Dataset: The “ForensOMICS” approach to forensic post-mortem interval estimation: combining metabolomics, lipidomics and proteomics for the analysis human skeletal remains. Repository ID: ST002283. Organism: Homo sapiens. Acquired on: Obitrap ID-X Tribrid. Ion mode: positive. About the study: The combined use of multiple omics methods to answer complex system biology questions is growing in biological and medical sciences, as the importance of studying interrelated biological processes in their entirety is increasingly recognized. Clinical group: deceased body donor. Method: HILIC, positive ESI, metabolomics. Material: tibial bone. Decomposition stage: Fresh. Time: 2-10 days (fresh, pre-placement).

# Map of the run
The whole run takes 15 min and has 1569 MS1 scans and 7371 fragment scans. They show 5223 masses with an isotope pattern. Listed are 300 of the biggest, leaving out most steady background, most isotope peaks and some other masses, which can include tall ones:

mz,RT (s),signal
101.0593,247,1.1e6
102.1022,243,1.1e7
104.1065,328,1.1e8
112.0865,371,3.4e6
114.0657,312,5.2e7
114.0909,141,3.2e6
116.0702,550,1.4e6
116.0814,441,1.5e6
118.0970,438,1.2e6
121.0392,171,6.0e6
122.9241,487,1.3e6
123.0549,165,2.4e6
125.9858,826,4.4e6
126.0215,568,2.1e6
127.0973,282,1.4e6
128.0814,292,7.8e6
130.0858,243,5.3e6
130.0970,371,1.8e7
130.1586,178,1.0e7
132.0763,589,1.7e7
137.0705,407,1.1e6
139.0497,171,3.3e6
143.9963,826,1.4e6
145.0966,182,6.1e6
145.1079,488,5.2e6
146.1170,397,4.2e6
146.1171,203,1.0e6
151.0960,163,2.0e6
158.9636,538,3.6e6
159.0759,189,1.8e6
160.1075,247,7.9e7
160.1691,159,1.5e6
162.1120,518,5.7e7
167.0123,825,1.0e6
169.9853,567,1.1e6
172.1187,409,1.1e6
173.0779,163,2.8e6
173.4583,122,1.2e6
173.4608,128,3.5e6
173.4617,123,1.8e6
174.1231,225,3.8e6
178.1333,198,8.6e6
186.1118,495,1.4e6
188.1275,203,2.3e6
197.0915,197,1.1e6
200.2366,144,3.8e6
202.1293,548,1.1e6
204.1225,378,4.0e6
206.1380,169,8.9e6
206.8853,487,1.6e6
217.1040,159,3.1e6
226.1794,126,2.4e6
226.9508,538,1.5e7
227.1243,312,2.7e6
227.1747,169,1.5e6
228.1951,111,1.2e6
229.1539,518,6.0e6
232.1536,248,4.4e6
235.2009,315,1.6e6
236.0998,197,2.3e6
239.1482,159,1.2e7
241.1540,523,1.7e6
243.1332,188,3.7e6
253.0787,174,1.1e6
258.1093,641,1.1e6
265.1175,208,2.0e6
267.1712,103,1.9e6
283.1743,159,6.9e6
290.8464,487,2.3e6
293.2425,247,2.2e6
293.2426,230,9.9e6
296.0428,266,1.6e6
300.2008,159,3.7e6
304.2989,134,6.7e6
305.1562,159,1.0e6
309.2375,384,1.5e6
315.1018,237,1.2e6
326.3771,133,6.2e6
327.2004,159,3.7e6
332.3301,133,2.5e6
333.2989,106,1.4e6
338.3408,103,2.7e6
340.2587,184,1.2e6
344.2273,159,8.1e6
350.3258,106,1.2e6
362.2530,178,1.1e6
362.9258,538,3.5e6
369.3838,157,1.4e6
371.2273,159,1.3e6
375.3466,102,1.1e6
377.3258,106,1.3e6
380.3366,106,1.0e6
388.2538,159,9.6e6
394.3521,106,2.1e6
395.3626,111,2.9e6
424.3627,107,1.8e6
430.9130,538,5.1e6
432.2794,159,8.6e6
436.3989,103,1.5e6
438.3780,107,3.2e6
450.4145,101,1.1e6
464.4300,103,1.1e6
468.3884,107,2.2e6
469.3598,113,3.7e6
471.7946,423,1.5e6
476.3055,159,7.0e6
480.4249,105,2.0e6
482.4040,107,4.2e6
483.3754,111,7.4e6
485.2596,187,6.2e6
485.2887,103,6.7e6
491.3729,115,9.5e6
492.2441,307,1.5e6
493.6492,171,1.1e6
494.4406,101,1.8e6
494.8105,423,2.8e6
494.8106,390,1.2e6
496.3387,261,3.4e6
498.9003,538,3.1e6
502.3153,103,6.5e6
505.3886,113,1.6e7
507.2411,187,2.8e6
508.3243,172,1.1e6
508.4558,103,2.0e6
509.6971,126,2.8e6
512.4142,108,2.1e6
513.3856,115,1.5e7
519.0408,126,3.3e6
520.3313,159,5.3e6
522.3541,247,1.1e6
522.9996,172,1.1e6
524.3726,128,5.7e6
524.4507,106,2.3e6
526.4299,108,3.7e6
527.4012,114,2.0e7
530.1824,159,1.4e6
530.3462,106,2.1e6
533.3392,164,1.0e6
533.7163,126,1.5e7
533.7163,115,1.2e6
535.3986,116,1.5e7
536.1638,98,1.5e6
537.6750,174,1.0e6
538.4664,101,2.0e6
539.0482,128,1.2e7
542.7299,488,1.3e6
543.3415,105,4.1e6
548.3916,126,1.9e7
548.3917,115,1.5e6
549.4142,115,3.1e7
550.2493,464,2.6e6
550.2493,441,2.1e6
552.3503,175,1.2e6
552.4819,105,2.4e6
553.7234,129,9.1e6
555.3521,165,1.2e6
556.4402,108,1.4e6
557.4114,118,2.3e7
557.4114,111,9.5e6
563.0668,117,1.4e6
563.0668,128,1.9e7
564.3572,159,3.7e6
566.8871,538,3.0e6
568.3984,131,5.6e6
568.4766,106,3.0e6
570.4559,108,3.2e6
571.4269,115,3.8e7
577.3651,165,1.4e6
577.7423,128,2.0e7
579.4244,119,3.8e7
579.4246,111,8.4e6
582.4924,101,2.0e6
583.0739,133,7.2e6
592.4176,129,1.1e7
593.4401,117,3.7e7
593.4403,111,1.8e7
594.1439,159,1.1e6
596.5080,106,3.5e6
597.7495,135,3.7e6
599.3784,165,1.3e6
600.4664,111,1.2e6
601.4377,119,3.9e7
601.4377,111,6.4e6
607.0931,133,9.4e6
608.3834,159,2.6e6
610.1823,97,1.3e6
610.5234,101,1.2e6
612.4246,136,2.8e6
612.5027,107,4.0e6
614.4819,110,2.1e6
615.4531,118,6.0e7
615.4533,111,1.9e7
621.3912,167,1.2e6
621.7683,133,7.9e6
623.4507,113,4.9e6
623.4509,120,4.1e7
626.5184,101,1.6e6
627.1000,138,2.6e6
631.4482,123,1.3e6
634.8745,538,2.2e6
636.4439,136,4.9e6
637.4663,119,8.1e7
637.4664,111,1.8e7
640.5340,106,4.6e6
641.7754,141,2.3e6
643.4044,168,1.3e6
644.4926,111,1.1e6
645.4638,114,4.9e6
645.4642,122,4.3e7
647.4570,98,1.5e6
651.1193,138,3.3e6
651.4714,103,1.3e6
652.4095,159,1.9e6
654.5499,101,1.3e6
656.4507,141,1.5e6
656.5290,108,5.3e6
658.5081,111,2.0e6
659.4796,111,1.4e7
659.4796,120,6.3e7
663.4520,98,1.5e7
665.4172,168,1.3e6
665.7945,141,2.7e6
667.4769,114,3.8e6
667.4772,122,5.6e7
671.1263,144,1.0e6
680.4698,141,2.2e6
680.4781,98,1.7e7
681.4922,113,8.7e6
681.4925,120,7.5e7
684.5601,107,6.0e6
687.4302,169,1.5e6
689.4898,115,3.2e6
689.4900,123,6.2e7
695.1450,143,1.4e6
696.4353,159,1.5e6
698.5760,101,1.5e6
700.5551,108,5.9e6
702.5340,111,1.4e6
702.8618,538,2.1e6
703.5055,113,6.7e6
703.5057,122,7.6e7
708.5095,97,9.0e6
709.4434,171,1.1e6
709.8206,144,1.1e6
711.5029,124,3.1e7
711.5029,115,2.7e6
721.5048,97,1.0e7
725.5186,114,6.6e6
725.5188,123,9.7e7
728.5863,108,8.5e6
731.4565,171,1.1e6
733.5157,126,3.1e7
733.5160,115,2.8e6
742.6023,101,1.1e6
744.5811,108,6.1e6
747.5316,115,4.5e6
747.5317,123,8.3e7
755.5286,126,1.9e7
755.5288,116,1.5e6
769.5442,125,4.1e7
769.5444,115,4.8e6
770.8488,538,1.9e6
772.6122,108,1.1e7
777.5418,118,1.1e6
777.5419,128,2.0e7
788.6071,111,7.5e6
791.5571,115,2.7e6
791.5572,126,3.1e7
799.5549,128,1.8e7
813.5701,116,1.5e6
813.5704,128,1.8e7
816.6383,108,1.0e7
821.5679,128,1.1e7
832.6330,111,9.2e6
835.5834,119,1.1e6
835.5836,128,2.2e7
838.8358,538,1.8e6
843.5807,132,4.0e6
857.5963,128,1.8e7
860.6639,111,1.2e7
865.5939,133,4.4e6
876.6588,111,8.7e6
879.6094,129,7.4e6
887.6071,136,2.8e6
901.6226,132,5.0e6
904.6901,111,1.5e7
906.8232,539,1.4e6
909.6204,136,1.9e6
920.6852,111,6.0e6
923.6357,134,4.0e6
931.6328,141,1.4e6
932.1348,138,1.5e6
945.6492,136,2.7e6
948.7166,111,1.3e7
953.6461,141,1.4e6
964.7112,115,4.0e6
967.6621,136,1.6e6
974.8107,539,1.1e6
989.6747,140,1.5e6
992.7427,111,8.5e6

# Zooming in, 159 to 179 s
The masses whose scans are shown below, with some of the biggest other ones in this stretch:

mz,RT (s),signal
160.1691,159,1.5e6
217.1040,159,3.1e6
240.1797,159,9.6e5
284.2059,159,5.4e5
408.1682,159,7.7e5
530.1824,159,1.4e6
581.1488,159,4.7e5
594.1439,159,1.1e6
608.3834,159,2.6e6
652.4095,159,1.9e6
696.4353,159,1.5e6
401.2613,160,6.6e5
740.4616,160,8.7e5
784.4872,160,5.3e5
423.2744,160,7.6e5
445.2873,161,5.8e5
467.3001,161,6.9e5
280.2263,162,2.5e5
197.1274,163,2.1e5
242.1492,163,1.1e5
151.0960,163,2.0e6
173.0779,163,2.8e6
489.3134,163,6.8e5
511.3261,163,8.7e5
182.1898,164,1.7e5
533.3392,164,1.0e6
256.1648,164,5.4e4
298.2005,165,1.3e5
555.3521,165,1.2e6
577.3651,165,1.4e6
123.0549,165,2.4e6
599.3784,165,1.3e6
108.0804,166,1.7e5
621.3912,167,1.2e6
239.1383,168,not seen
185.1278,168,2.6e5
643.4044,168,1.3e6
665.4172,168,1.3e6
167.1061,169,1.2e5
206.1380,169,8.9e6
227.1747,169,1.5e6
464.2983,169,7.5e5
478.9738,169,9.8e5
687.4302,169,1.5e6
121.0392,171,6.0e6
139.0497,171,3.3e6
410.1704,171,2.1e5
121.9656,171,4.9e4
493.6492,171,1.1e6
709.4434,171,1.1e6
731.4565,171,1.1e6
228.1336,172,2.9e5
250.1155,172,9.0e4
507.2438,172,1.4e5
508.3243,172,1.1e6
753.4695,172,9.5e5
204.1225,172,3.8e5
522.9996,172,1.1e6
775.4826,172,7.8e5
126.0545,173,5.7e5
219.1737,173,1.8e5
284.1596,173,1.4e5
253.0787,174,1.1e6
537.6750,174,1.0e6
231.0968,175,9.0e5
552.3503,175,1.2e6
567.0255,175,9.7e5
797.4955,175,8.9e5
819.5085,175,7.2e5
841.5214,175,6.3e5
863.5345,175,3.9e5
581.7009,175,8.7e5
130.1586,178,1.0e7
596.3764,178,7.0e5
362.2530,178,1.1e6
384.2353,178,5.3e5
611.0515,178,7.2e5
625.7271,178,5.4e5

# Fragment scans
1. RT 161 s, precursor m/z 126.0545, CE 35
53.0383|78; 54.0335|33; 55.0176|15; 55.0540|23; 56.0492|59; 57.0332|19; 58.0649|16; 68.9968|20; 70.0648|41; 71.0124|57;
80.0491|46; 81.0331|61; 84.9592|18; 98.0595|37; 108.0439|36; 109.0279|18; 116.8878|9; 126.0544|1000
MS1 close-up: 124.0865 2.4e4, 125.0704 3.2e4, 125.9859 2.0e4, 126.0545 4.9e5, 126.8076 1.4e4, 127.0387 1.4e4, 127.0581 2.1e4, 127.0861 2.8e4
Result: Composition C6H8NO2+; not identified further.
Peak formulas, by exact mass: m/z 53.0383 C4H5+ (C2H3NO2 lost) | m/z 54.0335 C3H4N+ (C3H4O2 lost) | m/z 55.0176 C3H3O+ (C3H5NO lost) | m/z 55.0540 C4H7+ (C2HNO2 lost) | m/z 56.0492 C3H6N+ (C3H2O2 lost) | m/z 57.0332 C3H5O+ (C3H3NO lost) | m/z 68.9968 C3HO2+ (C3H7N lost) | m/z 70.0648 C4H8N+ (C2O2 lost) | m/z 71.0124 C3H3O2+ (C3H5N lost) | m/z 80.0491 C5H6N+ (CH2O2 lost) | m/z 81.0331 C5H5O+ (CH3NO lost) | m/z 98.0595 C5H8NO+ (CO lost) | m/z 108.0439 C6H6NO+ (H2O lost) | m/z 109.0279 C6H5O2+ (NH3 lost) | m/z 126.0544 C6H8NO2+ precursor

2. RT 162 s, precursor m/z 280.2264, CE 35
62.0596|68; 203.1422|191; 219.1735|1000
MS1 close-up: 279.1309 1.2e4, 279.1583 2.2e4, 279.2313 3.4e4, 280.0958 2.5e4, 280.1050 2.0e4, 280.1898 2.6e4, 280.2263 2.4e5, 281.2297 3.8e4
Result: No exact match. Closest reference: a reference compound, CCNCc1cc(C(C)(C)C)c(O)c(C(C)(C)C)c1 ([M+H]+ 264.2322), shifted by +15.9949 (+O). So [M+H]+ of C17H29NO2. The formula is firmer than the structure.
Peak formulas, by exact mass: m/z 62.0596 C2H8NO+ | m/z 203.1422 C14H19O+ | m/z 219.1735 C15H23O+ (C2H7NO lost)

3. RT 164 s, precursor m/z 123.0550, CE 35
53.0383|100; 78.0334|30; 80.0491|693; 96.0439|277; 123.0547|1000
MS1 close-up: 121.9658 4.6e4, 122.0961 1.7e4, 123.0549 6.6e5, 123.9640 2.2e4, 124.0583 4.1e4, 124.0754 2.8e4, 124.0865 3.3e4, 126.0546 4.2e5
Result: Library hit: Nicotinamide; C6H6N2O; [M+H]+; NC(=O)c1cccnc1. Class: Organoheterocyclic compounds > Pyridines and derivatives.
Peak formulas, by exact mass: m/z 53.0383 C4H5+ (C2H2N2O lost) | m/z 78.0334 C5H4N+ (CH3NO lost) | m/z 80.0491 C5H6N+ (HNCO lost) | m/z 96.0439 C5H6NO+ (HCN lost) | m/z 123.0547 C6H7N2O+ precursor

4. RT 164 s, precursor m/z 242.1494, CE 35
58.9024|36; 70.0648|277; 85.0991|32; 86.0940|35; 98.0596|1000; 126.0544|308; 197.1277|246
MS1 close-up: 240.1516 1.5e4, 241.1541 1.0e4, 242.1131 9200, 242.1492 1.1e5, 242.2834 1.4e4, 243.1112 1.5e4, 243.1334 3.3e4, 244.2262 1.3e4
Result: Composition C11H20N3O3+; not identified further. Likely class: Carboxylic acids and derivatives.
Peak formulas, by exact mass: m/z 70.0648 C4H8N+ | m/z 98.0596 C5H8NO+ | m/z 126.0544 C6H8NO2+ | m/z 197.1277 C10H17N2O2+ (CH3NO lost)

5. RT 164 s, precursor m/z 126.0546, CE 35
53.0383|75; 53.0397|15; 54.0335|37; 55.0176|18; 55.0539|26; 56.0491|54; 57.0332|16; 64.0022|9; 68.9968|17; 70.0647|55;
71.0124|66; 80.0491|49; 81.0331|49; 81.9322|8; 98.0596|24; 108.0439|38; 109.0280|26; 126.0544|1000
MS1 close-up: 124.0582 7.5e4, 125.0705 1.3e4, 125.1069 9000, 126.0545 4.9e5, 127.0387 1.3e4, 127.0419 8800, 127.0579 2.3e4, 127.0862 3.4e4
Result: Composition C6H8NO2+; not identified further.
Peak formulas, by exact mass: m/z 53.0383 C4H5+ (C2H3NO2 lost) | m/z 54.0335 C3H4N+ (C3H4O2 lost) | m/z 55.0176 C3H3O+ (C3H5NO lost) | m/z 55.0539 C4H7+ (C2HNO2 lost) | m/z 56.0491 C3H6N+ (C3H2O2 lost) | m/z 57.0332 C3H5O+ (C3H3NO lost) | m/z 68.9968 C3HO2+ (C3H7N lost) | m/z 70.0647 C4H8N+ (C2O2 lost) | m/z 71.0124 C3H3O2+ (C3H5N lost) | m/z 80.0491 C5H6N+ (CH2O2 lost) | m/z 81.0331 C5H5O+ (CH3NO lost) | m/z 98.0596 C5H8NO+ (CO lost) | m/z 108.0439 C6H6NO+ (H2O lost) | m/z 109.0280 C6H5O2+ (NH3 lost) | m/z 126.0544 C6H8NO2+ precursor

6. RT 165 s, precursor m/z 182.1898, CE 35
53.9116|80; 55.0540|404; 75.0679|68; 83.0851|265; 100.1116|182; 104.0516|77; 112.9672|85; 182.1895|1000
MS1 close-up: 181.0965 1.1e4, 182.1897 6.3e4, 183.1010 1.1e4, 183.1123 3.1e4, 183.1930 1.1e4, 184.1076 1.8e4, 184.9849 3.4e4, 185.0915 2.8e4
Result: Composition C12H24N+; not identified further.
Peak formulas, by exact mass: m/z 55.0540 C4H7+ | m/z 83.0851 C6H11+ (C6H13N lost) | m/z 100.1116 C6H14N+ (C6H10 lost) | m/z 182.1895 C12H24N+ precursor

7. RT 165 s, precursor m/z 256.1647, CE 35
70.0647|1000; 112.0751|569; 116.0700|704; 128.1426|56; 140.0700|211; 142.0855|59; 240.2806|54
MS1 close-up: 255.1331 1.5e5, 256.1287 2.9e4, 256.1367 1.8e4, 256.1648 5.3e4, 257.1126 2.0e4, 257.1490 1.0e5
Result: Ion C12H22N3O3+, likely [M+H]+ of C12H21N3O3; structure open. Likely class: Carboxylic acids and derivatives.
Peak formulas, by exact mass: m/z 70.0647 C4H8N+ | m/z 112.0751 C6H10NO+ | m/z 116.0700 C5H10NO2+ | m/z 128.1426 C8H18N+ | m/z 140.0700 C7H10NO2+ | m/z 142.0855 C7H12NO2+

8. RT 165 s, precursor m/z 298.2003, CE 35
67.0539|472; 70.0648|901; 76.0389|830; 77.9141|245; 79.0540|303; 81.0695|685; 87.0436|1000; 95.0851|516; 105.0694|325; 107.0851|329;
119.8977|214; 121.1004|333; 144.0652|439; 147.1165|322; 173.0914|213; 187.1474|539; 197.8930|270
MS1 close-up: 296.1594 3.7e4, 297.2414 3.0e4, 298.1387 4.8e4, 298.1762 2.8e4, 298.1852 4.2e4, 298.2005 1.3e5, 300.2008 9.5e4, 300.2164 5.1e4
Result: Composition C16H28NO4+; not identified further.
Peak formulas, by exact mass: m/z 67.0539 C5H7+ | m/z 70.0648 C4H8N+ | m/z 76.0389 C2H6NO2+ | m/z 79.0540 C6H7+ | m/z 81.0695 C6H9+ | m/z 87.0436 C4H7O2+ | m/z 95.0851 C7H11+ | m/z 105.0694 C8H9+ | m/z 107.0851 C8H11+ | m/z 121.1004 C9H13+ | m/z 144.0652 C6H10NO3+ | m/z 147.1165 C11H15+ | m/z 187.1474 C14H19+

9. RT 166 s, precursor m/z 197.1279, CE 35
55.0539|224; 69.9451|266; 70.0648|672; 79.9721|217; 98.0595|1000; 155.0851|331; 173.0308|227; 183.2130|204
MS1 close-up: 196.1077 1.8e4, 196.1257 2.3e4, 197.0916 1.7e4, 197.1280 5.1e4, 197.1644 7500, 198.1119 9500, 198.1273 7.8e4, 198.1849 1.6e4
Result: Composition C10H17N2O2+; not identified further.
Peak formulas, by exact mass: m/z 55.0539 C4H7+ | m/z 70.0648 C4H8N+ | m/z 98.0595 C5H8NO+ (C5H9NO lost)
Candidates for C10H16N2O2 [M+H]+, with the chance of each: Akodionine, CC(C)C1NC(=O)N2C(=O)CCCC12 0.27 | other 0.73

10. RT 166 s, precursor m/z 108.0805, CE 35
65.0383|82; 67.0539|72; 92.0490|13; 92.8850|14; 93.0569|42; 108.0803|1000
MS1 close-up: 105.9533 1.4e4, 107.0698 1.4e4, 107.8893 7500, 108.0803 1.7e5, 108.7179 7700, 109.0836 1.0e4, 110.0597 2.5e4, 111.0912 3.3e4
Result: Composition C7H10N+; not identified further. Likely class: Pyridines and derivatives.
Peak formulas, by exact mass: m/z 65.0383 C5H5+ (C2H5N lost) | m/z 67.0539 C5H7+ (C2H3N lost) | m/z 92.0490 C6H6N+ (CH4 lost) | m/z 93.0569 C6H7N+• | m/z 108.0803 C7H10N+ precursor

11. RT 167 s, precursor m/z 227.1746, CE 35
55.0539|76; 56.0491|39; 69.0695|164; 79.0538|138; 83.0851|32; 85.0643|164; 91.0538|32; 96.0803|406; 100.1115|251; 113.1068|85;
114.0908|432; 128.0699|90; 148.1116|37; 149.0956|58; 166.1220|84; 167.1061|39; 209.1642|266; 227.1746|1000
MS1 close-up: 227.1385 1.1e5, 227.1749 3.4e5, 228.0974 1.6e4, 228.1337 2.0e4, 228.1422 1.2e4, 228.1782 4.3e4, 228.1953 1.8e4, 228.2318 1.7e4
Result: Composition C12H23N2O2+; not identified further.
Peak formulas, by exact mass: m/z 55.0539 C4H7+ | m/z 56.0491 C3H6N+ | m/z 69.0695 C5H9+ | m/z 79.0538 C6H7+ | m/z 83.0851 C6H11+ | m/z 85.0643 C5H9O+ | m/z 91.0538 C7H7+ | m/z 96.0803 C6H10N+ | m/z 100.1115 C6H14N+ | m/z 113.1068 C6H13N2+ | m/z 114.0908 C6H12NO+ | m/z 128.0699 C6H10NO2+ (C6H13N lost) | m/z 148.1116 C10H14N+ | m/z 149.0956 C10H13O+ | m/z 166.1220 C10H16NO+ (C2H7NO lost) | m/z 167.1061 C10H15O2+ (C2H8N2 lost) | m/z 209.1642 C12H21N2O+ (H2O lost) | m/z 227.1746 C12H23N2O2+ precursor

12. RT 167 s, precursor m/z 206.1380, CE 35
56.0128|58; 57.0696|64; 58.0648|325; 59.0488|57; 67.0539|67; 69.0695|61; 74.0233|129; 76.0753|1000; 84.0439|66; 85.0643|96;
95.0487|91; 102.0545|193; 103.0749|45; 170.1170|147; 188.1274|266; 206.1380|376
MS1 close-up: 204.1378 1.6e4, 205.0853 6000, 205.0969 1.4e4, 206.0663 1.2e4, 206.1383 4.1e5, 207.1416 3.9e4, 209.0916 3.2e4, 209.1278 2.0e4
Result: C9H19NO4, seen as [M+H]+. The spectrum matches Dexpanthenol, CC(C)(CO)C(O)C(=O)NCCCO (MSI level 2). Belongs to Fatty Acyls.
Peak formulas, by exact mass: m/z 56.0128 C2H2NO+ | m/z 57.0696 C4H9+ | m/z 58.0648 C3H8N+ | m/z 59.0488 C3H7O+ | m/z 67.0539 C5H7+ | m/z 69.0695 C5H9+ | m/z 74.0233 C2H4NO2+ | m/z 76.0753 C3H10NO+ | m/z 84.0439 C4H6NO+ | m/z 85.0643 C5H9O+ | m/z 95.0487 C6H7O+ | m/z 102.0545 C4H8NO2+ (*C(=O)NCCCO) | m/z 103.0749 C5H11O2+ (*C(O)C(C)(C)CO) | m/z 170.1170 C9H16NO2+ (2 H2O lost) | m/z 188.1274 C9H18NO3+ (H2O lost) | m/z 206.1380 C9H20NO4+ precursor

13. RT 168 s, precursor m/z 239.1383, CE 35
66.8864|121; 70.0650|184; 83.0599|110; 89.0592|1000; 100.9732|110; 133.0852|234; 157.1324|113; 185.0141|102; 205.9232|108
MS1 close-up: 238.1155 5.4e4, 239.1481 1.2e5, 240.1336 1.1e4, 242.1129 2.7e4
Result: Composition C12H19N2O3+; not identified further.
Peak formulas, by exact mass: m/z 70.0650 C4H8N+ | m/z 83.0599 C4H7N2+ | m/z 157.1324 C8H17N2O+ (C4H2O2 lost)
Candidates for C12H18N2O3 [M+H]+, with the chance of each: Secobarbital, C=CCC1(C(C)CCC)C(O)=NC(=O)N=C1O 0.15 | other 0.85

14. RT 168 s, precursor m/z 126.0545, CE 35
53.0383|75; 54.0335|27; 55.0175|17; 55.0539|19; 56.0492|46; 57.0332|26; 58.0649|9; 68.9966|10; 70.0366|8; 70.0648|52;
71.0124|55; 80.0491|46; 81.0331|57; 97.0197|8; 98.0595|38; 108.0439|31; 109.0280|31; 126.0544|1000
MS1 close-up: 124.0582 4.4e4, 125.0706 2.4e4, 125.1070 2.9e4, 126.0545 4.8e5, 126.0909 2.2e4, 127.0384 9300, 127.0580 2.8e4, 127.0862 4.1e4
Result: Composition C6H8NO2+; not identified further. May be an in-source fragment.
Peak formulas, by exact mass: m/z 53.0383 C4H5+ (C2H3NO2 lost) | m/z 54.0335 C3H4N+ (C3H4O2 lost) | m/z 55.0175 C3H3O+ (C3H5NO lost) | m/z 55.0539 C4H7+ (C2HNO2 lost) | m/z 56.0492 C3H6N+ (C3H2O2 lost) | m/z 57.0332 C3H5O+ (C3H3NO lost) | m/z 68.9966 C3HO2+ (C3H7N lost) | m/z 70.0648 C4H8N+ (C2O2 lost) | m/z 71.0124 C3H3O2+ (C3H5N lost) | m/z 80.0491 C5H6N+ (CH2O2 lost) | m/z 81.0331 C5H5O+ (CH3NO lost) | m/z 98.0595 C5H8NO+ (CO lost) | m/z 108.0439 C6H6NO+ (H2O lost) | m/z 109.0280 C6H5O2+ (NH3 lost) | m/z 126.0544 C6H8NO2+ precursor

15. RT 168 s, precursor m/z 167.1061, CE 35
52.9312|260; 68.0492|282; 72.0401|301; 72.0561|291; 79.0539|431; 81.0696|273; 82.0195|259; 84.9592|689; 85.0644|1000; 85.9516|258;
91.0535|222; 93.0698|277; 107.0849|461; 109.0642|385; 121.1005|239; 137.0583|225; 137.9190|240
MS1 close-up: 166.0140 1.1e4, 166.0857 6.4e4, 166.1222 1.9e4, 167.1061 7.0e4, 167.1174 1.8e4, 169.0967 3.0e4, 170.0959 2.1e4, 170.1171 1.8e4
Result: Composition C10H15O2+; not identified further.
Peak formulas, by exact mass: m/z 79.0539 C6H7+ (C4H8O2 lost) | m/z 81.0696 C6H9+ (C4H6O2 lost) | m/z 85.0644 C5H9O+ (C5H6O lost) | m/z 91.0535 C7H7+ (C3H8O2 lost) | m/z 93.0698 C7H9+ (C3H6O2 lost) | m/z 107.0849 C8H11+ (C2H4O2 lost) | m/z 109.0642 C7H9O+ (C3H6O lost) | m/z 121.1005 C9H13+ (CH2O2 lost) | m/z 137.0583 C8H9O2+ (C2H6 lost)
Candidates for C10H14O2 [M+H]+, with the chance of each: Nepetalactone, CC1=COC(=O)C2C(C)CCC12 0.28 | Rotundifolone, CC(C)=C1CCC2(C)OC2C1=O 0.15 | Oxocamphor, CC1(C)C2CCC1(C=O)C(=O)C2 0.06 | other 0.51

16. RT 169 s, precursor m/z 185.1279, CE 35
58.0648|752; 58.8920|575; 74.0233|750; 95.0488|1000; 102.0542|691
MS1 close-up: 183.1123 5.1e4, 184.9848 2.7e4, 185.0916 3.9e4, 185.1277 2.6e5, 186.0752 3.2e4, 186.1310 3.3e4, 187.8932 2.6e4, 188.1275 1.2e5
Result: Composition C9H17N2O2+; not identified further.
Peak formulas, by exact mass: m/z 58.0648 C3H8N+ | m/z 74.0233 C2H4NO2+ | m/z 95.0488 C6H7O+ (C3H10N2O lost) | m/z 102.0542 C4H8NO2+ (C5H9N lost)
Candidates for C9H16N2O2 [M+H]+, with the chance of each: tert-butyl(3-isocyanopropyl)carbamic acid, [C-]#[N+]CCCN(C(=O)O)C(C)(C)C 0.07 | COC(=O)C1CC(C)(C)N=CN1C (in silico) 0.06 | other 0.87

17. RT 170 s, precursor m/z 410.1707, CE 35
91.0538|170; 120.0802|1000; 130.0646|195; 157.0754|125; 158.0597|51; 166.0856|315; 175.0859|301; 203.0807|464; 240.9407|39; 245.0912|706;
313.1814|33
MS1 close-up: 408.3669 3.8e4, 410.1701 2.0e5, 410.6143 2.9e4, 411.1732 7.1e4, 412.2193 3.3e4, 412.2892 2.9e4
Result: Ion C22H24N3O5+, likely [M+H]+ of C22H23N3O5; structure open.
Peak formulas, by exact mass: m/z 91.0538 C7H7+ | m/z 120.0802 C8H10N+ | m/z 130.0646 C9H8N+ | m/z 157.0754 C10H9N2+ | m/z 158.0597 C10H8NO+ | m/z 166.0856 C9H12NO2+ | m/z 175.0859 C10H11N2O+ | m/z 203.0807 C11H11N2O2+ | m/z 245.0912 C13H13N2O3+
Candidates for C22H23N3O5 [M+H]+, with the chance of each: O=C(CC1NC(=O)C(Cc2ccccc2)NC1=O)NC(Cc1ccccc1)C(=O)O (in silico) 0.17 | other 0.83

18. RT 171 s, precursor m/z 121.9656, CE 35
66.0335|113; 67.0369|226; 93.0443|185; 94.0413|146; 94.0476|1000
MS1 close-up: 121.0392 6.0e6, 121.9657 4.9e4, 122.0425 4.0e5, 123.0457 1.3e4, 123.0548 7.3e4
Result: Unassigned. The spectrum may be mixed.

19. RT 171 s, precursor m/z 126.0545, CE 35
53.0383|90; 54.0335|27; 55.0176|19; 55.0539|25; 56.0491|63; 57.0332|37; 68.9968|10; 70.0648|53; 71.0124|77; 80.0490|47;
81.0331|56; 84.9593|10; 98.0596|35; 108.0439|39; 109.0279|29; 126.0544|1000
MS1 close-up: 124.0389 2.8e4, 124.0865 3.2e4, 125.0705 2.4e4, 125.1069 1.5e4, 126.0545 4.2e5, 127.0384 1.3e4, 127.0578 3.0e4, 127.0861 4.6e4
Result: Composition C6H8NO2+; not identified further. May be an in-source fragment.
Peak formulas, by exact mass: m/z 53.0383 C4H5+ (C2H3NO2 lost) | m/z 54.0335 C3H4N+ (C3H4O2 lost) | m/z 55.0176 C3H3O+ (C3H5NO lost) | m/z 55.0539 C4H7+ (C2HNO2 lost) | m/z 56.0491 C3H6N+ (C3H2O2 lost) | m/z 57.0332 C3H5O+ (C3H3NO lost) | m/z 68.9968 C3HO2+ (C3H7N lost) | m/z 70.0648 C4H8N+ (C2O2 lost) | m/z 71.0124 C3H3O2+ (C3H5N lost) | m/z 80.0490 C5H6N+ (CH2O2 lost) | m/z 81.0331 C5H5O+ (CH3NO lost) | m/z 98.0596 C5H8NO+ (CO lost) | m/z 108.0439 C6H6NO+ (H2O lost) | m/z 109.0279 C6H5O2+ (NH3 lost) | m/z 126.0544 C6H8NO2+ precursor

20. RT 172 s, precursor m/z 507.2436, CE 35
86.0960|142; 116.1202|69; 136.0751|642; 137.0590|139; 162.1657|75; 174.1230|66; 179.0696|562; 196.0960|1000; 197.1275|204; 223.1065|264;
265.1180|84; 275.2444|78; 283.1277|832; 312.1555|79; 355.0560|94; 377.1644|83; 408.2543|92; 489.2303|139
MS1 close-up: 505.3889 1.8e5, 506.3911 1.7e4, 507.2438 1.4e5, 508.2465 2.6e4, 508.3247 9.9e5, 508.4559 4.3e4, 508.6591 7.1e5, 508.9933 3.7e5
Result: Ion C24H35N4O8+, likely [M+H]+ of C24H34N4O8; structure open. Likely class: Polypeptides.
Peak formulas, by exact mass: m/z 86.0960 C5H12N+ | m/z 136.0751 C8H10NO+ | m/z 137.0590 C8H9O2+ | m/z 174.1230 C7H16N3O2+ | m/z 179.0696 C10H11O3+ | m/z 196.0960 C10H14NO3+ | m/z 197.1275 C10H17N2O2+ | m/z 223.1065 C11H15N2O3+ | m/z 265.1180 C13H17N2O4+ | m/z 283.1277 C13H19N2O5+ | m/z 377.1644 C14H25N4O8+
Candidates for C24H34N4O8 [M+H]+, with the chance of each: COC(=O)C(Cc1ccc(O)cc1)NC(=O)C(CO)NC(=O)C(CC(C)C)NC(=O)C1CCC(=O)N1 (in silico) 0.07 | CCC(C)C(NC(=O)C1CCC(=O)N1)C(=O)NC(CO)C(=O)NC(Cc1ccc(O)cc1)C(=O)OC (in silico) 0.04 | other 0.89

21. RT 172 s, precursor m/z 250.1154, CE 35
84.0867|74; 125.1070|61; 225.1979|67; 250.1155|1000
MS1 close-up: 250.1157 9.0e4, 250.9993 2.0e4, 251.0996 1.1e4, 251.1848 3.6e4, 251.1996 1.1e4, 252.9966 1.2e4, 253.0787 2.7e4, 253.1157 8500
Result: Composition C10H17N3NaO3+; not identified further. This ion alone may not settle the call.

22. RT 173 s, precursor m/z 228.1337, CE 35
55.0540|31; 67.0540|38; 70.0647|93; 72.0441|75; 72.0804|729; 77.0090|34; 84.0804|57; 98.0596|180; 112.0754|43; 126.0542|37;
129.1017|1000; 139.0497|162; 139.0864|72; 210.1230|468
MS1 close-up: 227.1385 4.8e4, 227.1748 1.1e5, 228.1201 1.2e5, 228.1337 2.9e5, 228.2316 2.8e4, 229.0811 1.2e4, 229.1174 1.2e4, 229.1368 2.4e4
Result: Ion C10H18N3O3+, likely [M+H]+ of C10H17N3O3; structure open. Likely class: Carboxylic acids and derivatives.
Peak formulas, by exact mass: m/z 70.0647 C4H8N+ | m/z 72.0441 C3H6NO+ | m/z 72.0804 C4H10N+ | m/z 84.0804 C5H10N+ | m/z 98.0596 C5H8NO+ | m/z 112.0754 C6H10NO+ | m/z 129.1017 C6H13N2O+ (C4H5NO2 lost) | m/z 139.0497 C6H7N2O2+ (C4H11NO lost) | m/z 139.0864 C7H11N2O+ (C3H7NO2 lost) | m/z 210.1230 C10H16N3O2+ (H2O lost)

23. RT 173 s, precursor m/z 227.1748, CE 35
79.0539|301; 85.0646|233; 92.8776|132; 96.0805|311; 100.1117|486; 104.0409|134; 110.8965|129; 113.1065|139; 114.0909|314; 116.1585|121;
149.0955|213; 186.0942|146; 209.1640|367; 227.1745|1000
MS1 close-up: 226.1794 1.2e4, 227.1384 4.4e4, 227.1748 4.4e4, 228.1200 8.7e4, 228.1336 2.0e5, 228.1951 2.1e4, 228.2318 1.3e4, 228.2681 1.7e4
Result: Composition C12H23N2O2+; not identified further.
Peak formulas, by exact mass: m/z 79.0539 C6H7+ | m/z 85.0646 C5H9O+ | m/z 96.0805 C6H10N+ | m/z 100.1117 C6H14N+ | m/z 113.1065 C6H13N2+ | m/z 114.0909 C6H12NO+ | m/z 149.0955 C10H13O+ | m/z 209.1640 C12H21N2O+ (H2O lost) | m/z 227.1745 C12H23N2O2+ precursor

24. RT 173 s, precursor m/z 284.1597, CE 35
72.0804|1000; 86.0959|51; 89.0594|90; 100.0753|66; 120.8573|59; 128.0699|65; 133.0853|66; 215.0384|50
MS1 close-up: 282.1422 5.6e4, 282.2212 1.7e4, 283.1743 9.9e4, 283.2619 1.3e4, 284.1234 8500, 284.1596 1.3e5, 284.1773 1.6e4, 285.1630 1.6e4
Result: Tentative composition C13H22N3O4+.
Peak formulas, by exact mass: m/z 72.0804 C4H10N+ | m/z 86.0959 C5H12N+ | m/z 89.0594 C4H9O2+ | m/z 100.0753 C5H10NO+ | m/z 128.0699 C6H10NO2+ | m/z 133.0853 C6H13O3+

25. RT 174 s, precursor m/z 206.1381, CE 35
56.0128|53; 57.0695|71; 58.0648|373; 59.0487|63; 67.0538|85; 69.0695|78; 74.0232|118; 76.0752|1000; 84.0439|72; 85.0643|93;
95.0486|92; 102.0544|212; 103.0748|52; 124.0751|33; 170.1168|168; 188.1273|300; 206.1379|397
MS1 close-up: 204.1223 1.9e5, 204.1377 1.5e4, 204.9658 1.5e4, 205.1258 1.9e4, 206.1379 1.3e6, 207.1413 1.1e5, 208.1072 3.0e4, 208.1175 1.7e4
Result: Putatively Dexpanthenol (C9H19NO4, [M+H]+): CC(C)(CO)C(O)C(=O)NCCCO.
Peak formulas, by exact mass: m/z 56.0128 C2H2NO+ | m/z 57.0695 C4H9+ | m/z 58.0648 C3H8N+ | m/z 59.0487 C3H7O+ | m/z 67.0538 C5H7+ | m/z 69.0695 C5H9+ | m/z 74.0232 C2H4NO2+ | m/z 76.0752 C3H10NO+ | m/z 84.0439 C4H6NO+ | m/z 85.0643 C5H9O+ | m/z 95.0486 C6H7O+ | m/z 102.0544 C4H8NO2+ (*C(=O)NCCCO) | m/z 103.0748 C5H11O2+ (*C(O)C(C)(C)CO) | m/z 124.0751 C7H10NO+ | m/z 170.1168 C9H16NO2+ (2 H2O lost) | m/z 188.1273 C9H18NO3+ (H2O lost) | m/z 206.1379 C9H20NO4+ precursor

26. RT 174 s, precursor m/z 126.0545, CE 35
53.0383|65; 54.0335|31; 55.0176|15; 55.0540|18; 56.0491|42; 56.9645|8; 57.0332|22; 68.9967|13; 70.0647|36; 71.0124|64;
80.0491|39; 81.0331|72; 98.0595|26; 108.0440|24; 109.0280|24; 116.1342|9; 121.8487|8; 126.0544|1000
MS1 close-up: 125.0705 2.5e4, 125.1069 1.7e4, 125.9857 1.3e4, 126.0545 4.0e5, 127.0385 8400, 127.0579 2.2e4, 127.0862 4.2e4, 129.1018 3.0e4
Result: Composition C6H8NO2+; not identified further.
Peak formulas, by exact mass: m/z 53.0383 C4H5+ (C2H3NO2 lost) | m/z 54.0335 C3H4N+ (C3H4O2 lost) | m/z 55.0176 C3H3O+ (C3H5NO lost) | m/z 55.0540 C4H7+ (C2HNO2 lost) | m/z 56.0491 C3H6N+ (C3H2O2 lost) | m/z 57.0332 C3H5O+ (C3H3NO lost) | m/z 68.9967 C3HO2+ (C3H7N lost) | m/z 70.0647 C4H8N+ (C2O2 lost) | m/z 71.0124 C3H3O2+ (C3H5N lost) | m/z 80.0491 C5H6N+ (CH2O2 lost) | m/z 81.0331 C5H5O+ (CH3NO lost) | m/z 98.0595 C5H8NO+ (CO lost) | m/z 108.0440 C6H6NO+ (H2O lost) | m/z 109.0280 C6H5O2+ (NH3 lost) | m/z 126.0544 C6H8NO2+ precursor

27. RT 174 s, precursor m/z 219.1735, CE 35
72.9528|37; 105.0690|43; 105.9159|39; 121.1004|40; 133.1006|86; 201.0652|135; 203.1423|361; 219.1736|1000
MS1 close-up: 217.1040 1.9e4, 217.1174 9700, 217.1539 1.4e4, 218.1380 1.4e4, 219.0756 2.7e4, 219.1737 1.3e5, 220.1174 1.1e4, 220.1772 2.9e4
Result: Composition C15H23O+; not identified further.
Peak formulas, by exact mass: m/z 105.0690 C8H9+ | m/z 121.1004 C9H13+ (C6H10O lost) | m/z 133.1006 C10H13+ (C5H10O lost) | m/z 203.1423 C14H19O+ (CH4 lost) | m/z 219.1736 C15H23O+ precursor

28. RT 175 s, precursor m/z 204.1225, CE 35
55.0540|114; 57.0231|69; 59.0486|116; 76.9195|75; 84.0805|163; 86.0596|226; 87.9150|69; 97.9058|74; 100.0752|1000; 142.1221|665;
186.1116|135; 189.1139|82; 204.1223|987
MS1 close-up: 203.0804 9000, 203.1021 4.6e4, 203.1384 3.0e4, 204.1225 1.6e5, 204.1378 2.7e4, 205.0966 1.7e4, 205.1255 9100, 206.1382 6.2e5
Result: Composition C9H18NO4+; not identified further.
Peak formulas, by exact mass: m/z 55.0540 C4H7+ | m/z 59.0486 C3H7O+ | m/z 84.0805 C5H10N+ | m/z 86.0596 C4H8NO+ | m/z 100.0752 C5H10NO+ | m/z 142.1221 C8H16NO+ (CH2O3 lost) | m/z 186.1116 C9H16NO3+ (H2O lost) | m/z 204.1223 C9H18NO4+ precursor

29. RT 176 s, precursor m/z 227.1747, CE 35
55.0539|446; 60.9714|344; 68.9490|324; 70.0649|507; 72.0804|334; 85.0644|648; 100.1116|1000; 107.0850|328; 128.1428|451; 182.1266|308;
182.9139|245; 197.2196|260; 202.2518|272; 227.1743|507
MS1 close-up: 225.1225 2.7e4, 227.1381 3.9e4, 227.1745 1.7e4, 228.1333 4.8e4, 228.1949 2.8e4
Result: Composition C12H23N2O2+; not identified further.
Peak formulas, by exact mass: m/z 55.0539 C4H7+ | m/z 70.0649 C4H8N+ | m/z 72.0804 C4H10N+ | m/z 85.0644 C5H9O+ | m/z 100.1116 C6H14N+ | m/z 107.0850 C8H11+ | m/z 128.1428 C8H18N+ (C4H5NO2 lost) | m/z 227.1743 C12H23N2O2+ precursor

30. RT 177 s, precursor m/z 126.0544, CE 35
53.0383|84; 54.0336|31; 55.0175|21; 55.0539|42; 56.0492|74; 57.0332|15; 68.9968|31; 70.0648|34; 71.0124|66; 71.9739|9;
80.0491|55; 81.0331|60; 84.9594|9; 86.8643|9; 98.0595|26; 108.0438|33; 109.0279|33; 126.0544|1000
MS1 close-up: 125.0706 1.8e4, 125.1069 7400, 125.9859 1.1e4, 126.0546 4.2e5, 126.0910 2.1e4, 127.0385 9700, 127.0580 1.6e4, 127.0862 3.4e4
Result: Composition C6H8NO2+; not identified further.
Peak formulas, by exact mass: m/z 53.0383 C4H5+ (C2H3NO2 lost) | m/z 54.0336 C3H4N+ (C3H4O2 lost) | m/z 55.0175 C3H3O+ (C3H5NO lost) | m/z 55.0539 C4H7+ (C2HNO2 lost) | m/z 56.0492 C3H6N+ (C3H2O2 lost) | m/z 57.0332 C3H5O+ (C3H3NO lost) | m/z 68.9968 C3HO2+ (C3H7N lost) | m/z 70.0648 C4H8N+ (C2O2 lost) | m/z 71.0124 C3H3O2+ (C3H5N lost) | m/z 80.0491 C5H6N+ (CH2O2 lost) | m/z 81.0331 C5H5O+ (CH3NO lost) | m/z 98.0595 C5H8NO+ (CO lost) | m/z 108.0438 C6H6NO+ (H2O lost) | m/z 109.0279 C6H5O2+ (NH3 lost) | m/z 126.0544 C6H8NO2+ precursor

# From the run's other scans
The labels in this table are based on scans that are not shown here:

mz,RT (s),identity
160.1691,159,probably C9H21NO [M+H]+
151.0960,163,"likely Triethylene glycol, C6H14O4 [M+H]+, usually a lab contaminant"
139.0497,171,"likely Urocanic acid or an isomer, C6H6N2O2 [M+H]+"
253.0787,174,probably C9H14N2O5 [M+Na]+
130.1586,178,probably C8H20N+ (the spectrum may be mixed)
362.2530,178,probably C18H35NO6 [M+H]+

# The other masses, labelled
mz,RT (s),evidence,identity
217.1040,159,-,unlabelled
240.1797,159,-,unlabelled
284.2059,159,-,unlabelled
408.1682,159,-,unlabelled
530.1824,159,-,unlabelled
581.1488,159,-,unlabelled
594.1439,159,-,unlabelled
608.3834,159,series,"probably an ethoxylated polymer, one of a series with steps of C2H4O"
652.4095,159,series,"probably an ethoxylated polymer, one of a series with steps of C2H4O"
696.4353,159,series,"probably an ethoxylated polymer, one of a series with steps of C2H4O"
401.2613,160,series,"probably an ethoxylated polymer, one of a series with steps of C2H4O"
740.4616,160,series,"probably an ethoxylated polymer, one of a series with steps of C2H4O"
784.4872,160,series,"probably an ethoxylated polymer, one of a series with steps of C2H4O"
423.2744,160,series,"probably an ethoxylated polymer, one of a series with steps of C2H4O"
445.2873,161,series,"probably an ethoxylated polymer, one of a series with steps of C2H4O"
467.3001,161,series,"probably an ethoxylated polymer, one of a series with steps of C2H4O"
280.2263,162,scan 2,probably C17H29NO2 [M+H]+
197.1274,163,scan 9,C10H17N2O2+
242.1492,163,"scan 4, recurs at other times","C11H20N3O3+ (perhaps background, or a peak's tail)"
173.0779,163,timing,"probably [M+Na]+ of the molecule that gives 151.0960 (likely Triethylene glycol), usually a lab contaminant"
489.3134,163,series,"probably an ethoxylated polymer, one of a series with steps of C2H4O"
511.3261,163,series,"probably an ethoxylated polymer, one of a series with steps of C2H4O"
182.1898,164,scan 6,C12H24N+
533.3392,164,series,"probably an ethoxylated polymer, one of a series with steps of C2H4O"
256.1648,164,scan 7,probably C12H21N3O3 [M+H]+
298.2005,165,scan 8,C16H28NO4+
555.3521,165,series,"probably an ethoxylated polymer, one of a series with steps of C2H4O"
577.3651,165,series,"probably an ethoxylated polymer, one of a series with steps of C2H4O"
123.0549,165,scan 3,"putatively Nicotinamide, C6H6N2O [M+H]+"
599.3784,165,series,"probably an ethoxylated polymer, one of a series with steps of C2H4O"
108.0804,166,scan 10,C7H10N+
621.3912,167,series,"probably an ethoxylated polymer, one of a series with steps of C2H4O"
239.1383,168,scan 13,"C12H19N2O3+ (not in the survey scan, so doubtful)"
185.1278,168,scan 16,C9H17N2O2+
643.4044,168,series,"probably an ethoxylated polymer, one of a series with steps of C2H4O"
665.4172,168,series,"probably an ethoxylated polymer, one of a series with steps of C2H4O"
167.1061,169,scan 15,C10H15O2+
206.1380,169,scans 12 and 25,"putatively Dexpanthenol, C9H19NO4 [M+H]+"
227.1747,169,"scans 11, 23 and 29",C12H23N2O2+
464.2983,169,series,"probably an ethoxylated polymer, one of a series with steps of C2H4O"
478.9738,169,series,"probably an ethoxylated polymer, one of a series with steps of C2H4O"
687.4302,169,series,"probably an ethoxylated polymer, one of a series with steps of C2H4O"
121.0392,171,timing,probably [M+H-H2O]+ of the molecule that gives 139.0497 (likely Urocanic acid or an isomer)
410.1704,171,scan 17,probably C22H23N3O5 [M+H]+
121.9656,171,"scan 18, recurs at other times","unlabelled (perhaps background, or a peak's tail)"
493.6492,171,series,"probably an ethoxylated polymer, one of a series with steps of C2H4O"
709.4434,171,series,"probably an ethoxylated polymer, one of a series with steps of C2H4O"
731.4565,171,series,"probably an ethoxylated polymer, one of a series with steps of C2H4O"
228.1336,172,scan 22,probably C10H17N3O3 [M+H]+
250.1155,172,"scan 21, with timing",probably [M+Na]+ of the molecule that gives 228.1336 (C10H17N3O3)
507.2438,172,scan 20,probably C24H34N4O8 [M+H]+
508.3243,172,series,"probably an ethoxylated polymer, one of a series with steps of C2H4O"
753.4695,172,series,"probably an ethoxylated polymer, one of a series with steps of C2H4O"
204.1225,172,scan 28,C9H18NO4+
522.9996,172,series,"probably an ethoxylated polymer, one of a series with steps of C2H4O"
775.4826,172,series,"probably an ethoxylated polymer, one of a series with steps of C2H4O"
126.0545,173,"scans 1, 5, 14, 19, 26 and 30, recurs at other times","C6H8NO2+ (perhaps background, or a peak's tail)"
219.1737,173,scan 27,C15H23O+
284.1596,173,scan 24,tentatively C13H22N3O4+
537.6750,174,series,"probably an ethoxylated polymer, one of a series with steps of C2H4O"
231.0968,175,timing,probably [M+H]+ of the molecule that gives 253.0787 (C9H14N2O5)
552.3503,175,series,"probably an ethoxylated polymer, one of a series with steps of C2H4O"
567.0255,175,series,"probably an ethoxylated polymer, one of a series with steps of C2H4O"
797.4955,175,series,"probably an ethoxylated polymer, one of a series with steps of C2H4O"
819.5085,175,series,"probably an ethoxylated polymer, one of a series with steps of C2H4O"
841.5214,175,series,"probably an ethoxylated polymer, one of a series with steps of C2H4O"
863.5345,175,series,"probably an ethoxylated polymer, one of a series with steps of C2H4O"
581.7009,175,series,"probably an ethoxylated polymer, one of a series with steps of C2H4O"
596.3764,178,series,"probably an ethoxylated polymer, one of a series with steps of C2H4O"
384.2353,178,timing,probably [M+Na]+ of the molecule that gives 362.2530 (C18H35NO6)
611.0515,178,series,"probably an ethoxylated polymer, one of a series with steps of C2H4O"
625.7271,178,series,"probably an ethoxylated polymer, one of a series with steps of C2H4O"

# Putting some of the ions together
- At 163 s, 2 masses probably come from one molecule, likely Triethylene glycol (C6H14O4), usually a lab contaminant: 151.0960 [M+H]+ and 173.0779 [M+Na]+.
- At 171 s, 2 masses probably come from one molecule, likely Urocanic acid or an isomer (C6H6N2O2): 139.0497 [M+H]+ and 121.0392 [M+H-H2O]+.
- At 172 s, 2 masses probably come from one molecule, C10H17N3O3: 228.1336 [M+H]+ and 250.1155 [M+Na]+.
- At 174 s, 2 masses probably come from one molecule, C9H14N2O5: 253.0787 [M+Na]+ and 231.0968 [M+H]+.
- At 178 s, 2 masses probably come from one molecule, C18H35NO6: 362.2530 [M+H]+ and 384.2353 [M+Na]+.